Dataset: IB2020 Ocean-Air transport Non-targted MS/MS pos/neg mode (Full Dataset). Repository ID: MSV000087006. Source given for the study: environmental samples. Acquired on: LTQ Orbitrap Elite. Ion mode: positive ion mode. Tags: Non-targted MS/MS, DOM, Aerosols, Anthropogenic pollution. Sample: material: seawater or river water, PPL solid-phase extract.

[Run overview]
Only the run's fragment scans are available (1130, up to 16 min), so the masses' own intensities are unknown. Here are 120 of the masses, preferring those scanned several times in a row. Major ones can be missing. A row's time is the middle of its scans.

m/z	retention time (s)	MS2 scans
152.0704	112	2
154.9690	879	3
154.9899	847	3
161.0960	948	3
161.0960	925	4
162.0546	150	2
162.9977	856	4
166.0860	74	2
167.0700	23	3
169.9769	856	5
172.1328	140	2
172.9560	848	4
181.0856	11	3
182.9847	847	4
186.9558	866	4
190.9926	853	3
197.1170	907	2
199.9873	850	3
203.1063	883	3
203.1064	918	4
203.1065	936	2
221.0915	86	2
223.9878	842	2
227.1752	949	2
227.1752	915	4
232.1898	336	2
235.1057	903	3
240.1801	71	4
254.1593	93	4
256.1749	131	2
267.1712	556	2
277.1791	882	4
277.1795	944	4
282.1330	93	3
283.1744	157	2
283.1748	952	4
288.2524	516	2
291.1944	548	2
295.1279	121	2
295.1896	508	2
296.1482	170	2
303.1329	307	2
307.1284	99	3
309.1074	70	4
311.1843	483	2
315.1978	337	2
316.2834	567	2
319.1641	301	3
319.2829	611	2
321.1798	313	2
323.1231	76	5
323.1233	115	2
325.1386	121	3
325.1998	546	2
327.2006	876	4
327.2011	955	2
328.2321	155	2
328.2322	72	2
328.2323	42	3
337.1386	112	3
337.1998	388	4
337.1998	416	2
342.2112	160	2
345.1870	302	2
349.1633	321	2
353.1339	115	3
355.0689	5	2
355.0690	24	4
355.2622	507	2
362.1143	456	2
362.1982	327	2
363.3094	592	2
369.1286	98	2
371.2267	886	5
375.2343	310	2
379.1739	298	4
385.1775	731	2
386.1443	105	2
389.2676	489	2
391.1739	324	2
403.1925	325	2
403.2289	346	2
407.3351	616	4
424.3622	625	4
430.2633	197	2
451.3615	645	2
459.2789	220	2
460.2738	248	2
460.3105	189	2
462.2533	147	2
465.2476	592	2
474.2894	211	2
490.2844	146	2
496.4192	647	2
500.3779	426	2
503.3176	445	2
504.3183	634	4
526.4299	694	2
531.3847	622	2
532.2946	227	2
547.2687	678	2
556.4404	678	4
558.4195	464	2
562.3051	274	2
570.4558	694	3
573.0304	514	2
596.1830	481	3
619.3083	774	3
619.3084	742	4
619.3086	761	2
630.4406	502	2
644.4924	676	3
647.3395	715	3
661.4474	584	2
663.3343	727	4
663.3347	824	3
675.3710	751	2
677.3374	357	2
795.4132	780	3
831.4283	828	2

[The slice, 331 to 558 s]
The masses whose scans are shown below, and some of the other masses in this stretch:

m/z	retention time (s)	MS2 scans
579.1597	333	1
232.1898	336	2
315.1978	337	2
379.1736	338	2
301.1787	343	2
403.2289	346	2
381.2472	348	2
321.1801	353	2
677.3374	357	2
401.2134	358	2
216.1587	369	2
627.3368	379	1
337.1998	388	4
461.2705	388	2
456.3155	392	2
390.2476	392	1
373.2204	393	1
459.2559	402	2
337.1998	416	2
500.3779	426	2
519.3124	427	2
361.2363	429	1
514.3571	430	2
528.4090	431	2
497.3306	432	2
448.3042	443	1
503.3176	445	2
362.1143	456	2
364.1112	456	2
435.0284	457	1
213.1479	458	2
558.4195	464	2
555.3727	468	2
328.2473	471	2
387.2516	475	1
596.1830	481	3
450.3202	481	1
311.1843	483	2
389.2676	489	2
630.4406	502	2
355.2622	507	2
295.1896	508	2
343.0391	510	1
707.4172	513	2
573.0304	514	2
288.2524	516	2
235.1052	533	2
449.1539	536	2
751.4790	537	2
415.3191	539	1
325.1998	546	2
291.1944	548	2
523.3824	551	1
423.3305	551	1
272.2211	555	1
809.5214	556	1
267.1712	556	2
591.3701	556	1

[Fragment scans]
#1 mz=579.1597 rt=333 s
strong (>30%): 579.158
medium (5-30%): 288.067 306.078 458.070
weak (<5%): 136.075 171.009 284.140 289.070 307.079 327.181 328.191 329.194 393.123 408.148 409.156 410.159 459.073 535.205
Ion formula C30H31N2O6S2+; adduct and structure open. Likely class: Benzene and substituted derivatives.
Fragment ions:
136.075 C8H10NO+
171.009 C7H7O3S+
288.067 C15H14NO3S+
306.078 C15H16NO4S+
328.191 C23H24N2+•
393.123 C22H21N2O3S+
409.156 C23H25N2O3S+
458.070 C22H20NO6S2+
579.158 precursor

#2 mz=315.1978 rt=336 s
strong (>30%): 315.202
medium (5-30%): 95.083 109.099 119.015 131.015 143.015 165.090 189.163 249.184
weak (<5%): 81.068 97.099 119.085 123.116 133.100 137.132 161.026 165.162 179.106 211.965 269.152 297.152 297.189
Small ions: 165.162 C12H21+, 137.132 C10H17+, 123.116 C9H15+. Tentative formulas, best first: C17H31O3S+ 0.26.

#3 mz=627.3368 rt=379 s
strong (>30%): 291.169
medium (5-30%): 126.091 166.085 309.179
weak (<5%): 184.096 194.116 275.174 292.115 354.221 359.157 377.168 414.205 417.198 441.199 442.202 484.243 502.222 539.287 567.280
Small ions: 166.085 C9H12NO2+, 126.091 C7H12NO+.

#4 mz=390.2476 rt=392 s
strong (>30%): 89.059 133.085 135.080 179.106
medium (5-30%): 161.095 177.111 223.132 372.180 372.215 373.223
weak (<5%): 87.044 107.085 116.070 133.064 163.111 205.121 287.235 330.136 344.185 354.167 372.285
Tentative formulas, best first: C19H36NO7+ 0.89. The first would be C19H32O7 as [M+NH4]+. Assuming C19H36NO7+: fragments: 179.106 C11H15O2+, 177.111 C8H17O4+, 161.095 C11H13O+, 135.080 C9H11O+, 133.085 C6H13O3+, 89.059 C4H9O2+.

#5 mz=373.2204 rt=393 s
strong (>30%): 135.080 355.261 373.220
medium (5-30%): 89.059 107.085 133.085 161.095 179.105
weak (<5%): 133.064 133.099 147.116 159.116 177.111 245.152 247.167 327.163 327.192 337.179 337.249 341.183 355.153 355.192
Best ion formula, uncertain: C19H33O7+. This ion alone may not settle the call.
Fragment ions:
89.059 C4H9O2+
107.085 C8H11+
133.085 C6H13O3+
135.080 C9H11O+
159.116 C12H15+
161.095 C11H13O+
179.105 C11H15O2+
373.220 precursor

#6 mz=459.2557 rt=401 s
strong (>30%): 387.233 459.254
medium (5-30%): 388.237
Tentative formulas, best first: C27H39O4S+ 0.21.

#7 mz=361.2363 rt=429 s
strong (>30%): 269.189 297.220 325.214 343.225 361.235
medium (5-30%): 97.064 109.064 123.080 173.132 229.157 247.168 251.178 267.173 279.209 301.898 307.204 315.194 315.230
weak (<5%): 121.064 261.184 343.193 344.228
C22H33O4+; most likely C22H32O4 as [M+H]+. No structure assigned. Likely class: Steroids and steroid derivatives.
Ranked candidates for C22H32O4 [M+H]+:
10% 9alpha-hydroxy-3-oxo-23,24-bisnorchol-4-en-22-oate, CC(C(=O)O)C1CCC2C3CCC4=CC(=O)CCC4(C)C3(O)CCC12C
3% CC(C(=O)O)C1CC2=CC(=O)CCC2(C)C2CCC3(C)C(O)CCC3C12
87% something else
Fragment ions:
97.064 C6H9O+
109.064 C7H9O+
121.064 C8H9O+
123.080 C8H11O+
173.132 C13H17+
229.157 C16H21O+
247.168 C16H23O2+
251.178 C19H23+
267.173 C19H23O+
269.189 C19H25O+ (C3H8O3 lost)
279.209 C21H27+
297.220 C21H29O+ (CH2O2 + H2O lost)
307.204 C22H27O+ (3 H2O lost)
315.194 C20H27O3+ (C2H6O lost)
315.230 C21H31O2+ (CH2O2 lost)
325.214 C22H29O2+ (2 H2O lost)
343.225 C22H31O3+ (H2O lost)
361.235 precursor

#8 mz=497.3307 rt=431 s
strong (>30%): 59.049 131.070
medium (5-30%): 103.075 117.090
Ion formula C24H49O10+; adduct and structure open.
Fragment ions:
59.049 C3H7O+
103.075 C5H11O2+
117.090 C6H13O2+
131.070 C6H11O3+

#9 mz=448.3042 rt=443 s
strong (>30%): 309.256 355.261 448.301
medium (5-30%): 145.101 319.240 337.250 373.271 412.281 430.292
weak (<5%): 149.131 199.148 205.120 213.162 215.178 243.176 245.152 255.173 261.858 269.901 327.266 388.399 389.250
Ion formula C26H42NO5+; adduct and structure open. Likely class: Steroids and steroid derivatives.
Fragment ions:
145.101 C11H13+
215.178 C16H23+
245.152 C16H21O2+
255.173 C18H23O+
309.256 C23H33+
319.240 C24H31+
337.250 C24H33O+
355.261 C24H35O2+ (C2H7NO3 lost)
373.271 C24H37O3+ (C2H5NO2 lost)
412.281 C26H38NO3+ (2 H2O lost)
430.292 C26H40NO4+ (H2O lost)
448.301 precursor

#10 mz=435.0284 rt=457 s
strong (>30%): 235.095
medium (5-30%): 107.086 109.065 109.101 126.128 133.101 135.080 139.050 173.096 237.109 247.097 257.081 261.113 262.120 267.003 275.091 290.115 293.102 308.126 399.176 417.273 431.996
Small ions: 135.080 C9H11O+, 133.101 C10H13+, 109.101 C8H13+.

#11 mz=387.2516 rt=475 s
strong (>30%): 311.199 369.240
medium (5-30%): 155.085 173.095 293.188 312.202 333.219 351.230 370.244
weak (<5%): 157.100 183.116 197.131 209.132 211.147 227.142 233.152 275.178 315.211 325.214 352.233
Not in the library, but it fragments like 17-phenyl trinor-13,14-dihydro Prostaglandin A2 (O=C(O)CCCC=CCC1C(=O)C=CC1CCC(O)CCc1ccccc1) offset by +16.0313 = +CH4. Formula C24H34O4, [M+H]+. The formula is firmer than the structure.
Fragment ions:
209.132 C16H17+
275.178 C21H23+
293.188 C21H25O+
311.199 C21H27O2+ (C3H8O2 lost)
333.219 C24H29O+ (3 H2O lost)
351.230 C24H31O2+ (2 H2O lost)
369.240 C24H33O3+ (H2O lost)

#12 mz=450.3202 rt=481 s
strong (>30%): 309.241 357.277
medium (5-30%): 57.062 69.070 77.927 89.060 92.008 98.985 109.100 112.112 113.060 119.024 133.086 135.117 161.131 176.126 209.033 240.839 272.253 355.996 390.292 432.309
Ion formula C26H44NO5+; adduct and structure open.
Fragment ions:
69.070 C5H9+
109.100 C8H13+
112.112 C7H14N+
135.117 C10H15+
161.131 C12H17+
309.241 C19H33O3+
357.277 C24H37O2+ (C2H7NO3 lost)
432.309 C26H42NO4+ (H2O lost)

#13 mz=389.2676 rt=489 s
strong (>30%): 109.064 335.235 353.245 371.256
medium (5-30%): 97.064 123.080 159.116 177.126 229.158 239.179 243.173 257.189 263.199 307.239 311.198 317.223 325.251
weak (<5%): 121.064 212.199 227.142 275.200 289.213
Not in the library, but it fragments like hydroxyprogesterone (CC(=O)C1(O)CCC2C3CCC4=CC(=O)CCC4(C)C3CCC21C) offset by +58.0419 = +C3H6O. That gives C24H36O4 ([M+H]+). The scaffold is a hypothesis.
Fragment ions:
97.064 C6H9O+
109.064 C7H9O+
123.080 C8H11O+
159.116 C12H15+
177.126 C12H17O+
229.158 C16H21O+
243.173 C17H23O+
257.189 C18H25O+
263.199 C17H27O2+
275.200 C18H27O2+
325.251 C23H33O+ (CH2O2 + H2O lost)
335.235 C24H31O+ (3 H2O lost)
353.245 C24H33O2+ (2 H2O lost)
371.256 C24H35O3+ (H2O lost)

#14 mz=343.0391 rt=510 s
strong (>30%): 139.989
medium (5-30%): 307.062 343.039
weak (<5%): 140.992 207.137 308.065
[M+H]+ of C18H12Cl2N2O: Boscalid, O=C(Nc1ccccc1-c1ccc(Cl)cc1)c1cccnc1Cl.
Ranked candidates for C18H12Cl2N2O [M+H]+:
92% Boscalid, O=C(Nc1ccccc1-c1ccc(Cl)cc1)c1cccnc1Cl
8% something else
Fragment ions:
139.989 C6H3ClNO+ (piece *C(=O)c1cccnc1Cl)
307.062 C18H12ClN2O+ (HCl lost)
343.039 precursor

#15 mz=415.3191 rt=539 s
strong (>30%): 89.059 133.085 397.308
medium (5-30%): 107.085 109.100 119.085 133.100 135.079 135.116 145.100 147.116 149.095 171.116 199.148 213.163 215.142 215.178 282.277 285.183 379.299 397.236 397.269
Ion formula C27H43O3+; adduct and structure open.
Fragment ions:
107.085 C8H11+
109.100 C8H13+
119.085 C9H11+
133.100 C10H13+
135.079 C9H11O+
135.116 C10H15+
145.100 C11H13+
147.116 C11H15+
149.095 C10H13O+
171.116 C13H15+
213.163 C16H21+
215.142 C15H19O+
215.178 C16H23+
285.183 C19H25O2+
379.299 C27H39O+ (2 H2O lost)
397.308 C27H41O2+ (H2O lost)

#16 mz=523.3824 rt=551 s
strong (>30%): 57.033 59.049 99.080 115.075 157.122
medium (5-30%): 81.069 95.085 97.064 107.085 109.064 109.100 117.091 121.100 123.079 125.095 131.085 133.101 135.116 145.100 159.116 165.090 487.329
C27H55O9+; most likely C27H54O9 as [M+H]+. No structure assigned. Likely class: Organooxygen compounds.
Ranked candidates:
16% PPG (9), CC(O)COC(C)COC(C)COC(C)COC(C)COC(C)COC(C)COC(C)COC(C)CO as [M+H-H2O]+
14% C=CCOCC(C)OCC(C)OCC(C)OCC(C)OCC(C)OCC(C)OCC(C)OCC(C)O as [M+H]+ (in silico)
3% C=CCOC(C)COC(C)COC(C)COC(C)COC(C)COC(C)COC(C)COC(C)CO as [M+H]+ (in silico)
67% something else
Fragment ions:
57.033 C3H5O+
59.049 C3H7O+
81.069 C6H9+
95.085 C7H11+
97.064 C6H9O+
99.080 C6H11O+
107.085 C8H11+
109.064 C7H9O+
109.100 C8H13+
115.075 C6H11O2+
117.091 C6H13O2+
121.100 C9H13+
123.079 C8H11O+
125.095 C8H13O+
131.085 C10H11+
133.101 C10H13+
135.116 C10H15+
145.100 C11H13+
157.122 C9H17O2+
159.116 C12H15+
165.090 C10H13O2+

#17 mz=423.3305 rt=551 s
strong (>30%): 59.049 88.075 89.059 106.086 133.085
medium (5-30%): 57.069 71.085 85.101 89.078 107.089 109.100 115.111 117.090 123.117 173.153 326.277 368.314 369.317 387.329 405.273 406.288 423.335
Ion formula C22H47O7+; adduct and structure open.

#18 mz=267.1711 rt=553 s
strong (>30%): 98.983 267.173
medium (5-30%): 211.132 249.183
C12H28O4P+; most likely C12H27O4P as [M+H]+. No structure assigned. Likely class: Organic phosphoric acids and derivatives.
Ranked candidates for C12H27O4P [M+H]+:
30% Tributyl phosphate, CCCCOP(=O)(OCCCC)OCCCC
5% Triisobutyl phosphate, CC(C)COP(=O)(OCC(C)C)OCC(C)C
65% something else
Fragment ions:
98.983 H4O4P+
267.173 precursor

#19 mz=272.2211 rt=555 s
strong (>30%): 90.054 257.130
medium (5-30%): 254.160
C15H30NO3+; most likely C15H29NO3 as [M+H]+. No structure assigned. Likely class: Carboxylic acids and derivatives.
Fragment ions:
90.054 C3H8NO2+

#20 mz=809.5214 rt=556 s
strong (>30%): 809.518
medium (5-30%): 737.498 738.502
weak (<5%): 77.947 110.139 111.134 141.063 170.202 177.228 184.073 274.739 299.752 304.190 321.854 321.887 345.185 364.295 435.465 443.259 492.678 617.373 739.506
Best ion formula, uncertain: C39H78NaO15+. This ion alone may not settle the call.

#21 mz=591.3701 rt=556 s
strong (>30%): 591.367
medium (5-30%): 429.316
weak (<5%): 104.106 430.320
Best ion formula, uncertain: C28H56NaO11+. This ion alone may not settle the call.
Fragment ions:
429.316 C22H46NaO6+
591.367 precursor

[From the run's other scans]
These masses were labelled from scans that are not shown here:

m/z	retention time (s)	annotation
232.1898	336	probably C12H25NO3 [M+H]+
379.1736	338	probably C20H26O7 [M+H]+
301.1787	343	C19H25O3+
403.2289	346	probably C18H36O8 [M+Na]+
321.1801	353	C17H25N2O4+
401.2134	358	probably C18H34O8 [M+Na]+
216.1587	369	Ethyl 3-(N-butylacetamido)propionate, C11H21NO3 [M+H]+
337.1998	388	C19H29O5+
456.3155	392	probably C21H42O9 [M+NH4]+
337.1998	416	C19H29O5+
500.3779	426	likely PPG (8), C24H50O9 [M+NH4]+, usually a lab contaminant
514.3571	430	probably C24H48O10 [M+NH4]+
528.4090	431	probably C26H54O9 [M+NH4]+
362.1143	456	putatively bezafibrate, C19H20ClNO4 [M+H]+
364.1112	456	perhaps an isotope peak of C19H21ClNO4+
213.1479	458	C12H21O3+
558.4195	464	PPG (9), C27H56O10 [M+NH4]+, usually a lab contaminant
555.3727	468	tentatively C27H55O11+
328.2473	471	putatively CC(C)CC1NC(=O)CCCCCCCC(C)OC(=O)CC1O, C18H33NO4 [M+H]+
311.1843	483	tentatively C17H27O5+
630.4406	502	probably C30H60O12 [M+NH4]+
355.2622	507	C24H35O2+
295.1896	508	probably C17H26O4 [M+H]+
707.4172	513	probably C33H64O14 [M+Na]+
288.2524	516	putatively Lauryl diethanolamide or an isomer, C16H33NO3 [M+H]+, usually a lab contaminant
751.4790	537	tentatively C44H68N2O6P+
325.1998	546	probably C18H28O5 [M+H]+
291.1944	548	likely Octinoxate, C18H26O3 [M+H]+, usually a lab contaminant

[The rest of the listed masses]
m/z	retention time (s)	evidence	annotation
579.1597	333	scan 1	C30H31N2O6S2+
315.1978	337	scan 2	unknown
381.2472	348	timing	probably [M+H]+ of the molecule that gives 403.2289 (C18H36O8)
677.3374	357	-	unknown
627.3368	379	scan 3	unknown
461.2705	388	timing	probably [M+Na]+ of the molecule that gives 456.3155 (C21H42O9)
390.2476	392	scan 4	unknown
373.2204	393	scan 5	tentatively C19H33O7+
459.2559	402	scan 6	unknown
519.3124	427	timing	probably [M+Na]+ of the molecule that gives 514.3571 (C24H48O10)
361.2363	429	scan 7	probably C22H32O4 [M+H]+
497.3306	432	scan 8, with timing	probably [M+H]+ of the molecule that gives 514.3571 (C24H48O10)
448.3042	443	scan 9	C26H42NO5+
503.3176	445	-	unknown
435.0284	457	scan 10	unknown
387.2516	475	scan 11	probably C24H34O4 [M+H]+
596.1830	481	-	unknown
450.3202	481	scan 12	C26H44NO5+
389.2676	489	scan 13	probably C24H36O4 [M+H]+
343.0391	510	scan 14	Boscalid, C18H12Cl2N2O [M+H]+
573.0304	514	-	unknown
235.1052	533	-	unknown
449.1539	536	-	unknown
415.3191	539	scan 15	C27H43O3+
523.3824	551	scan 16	probably C27H54O9 [M+H]+
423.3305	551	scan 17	probably C22H47O7+
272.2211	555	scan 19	probably C15H29NO3 [M+H]+
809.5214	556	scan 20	tentatively C39H78NaO15+
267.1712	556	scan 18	probably C12H27O4P [M+H]+
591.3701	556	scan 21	tentatively C28H56NaO11+

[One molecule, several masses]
- At 346 s, 2 masses probably come from one molecule, C18H36O8: 403.2289 [M+Na]+ and 381.2472 [M+H]+.
- At 392 s, 2 masses probably come from one molecule, C21H42O9: 456.3155 [M+NH4]+ and 461.2705 [M+Na]+.
- At 430 s, 3 masses probably come from one molecule, C24H48O10: 514.3571 [M+NH4]+, 497.3306 [M+H]+ and 519.3124 [M+Na]+.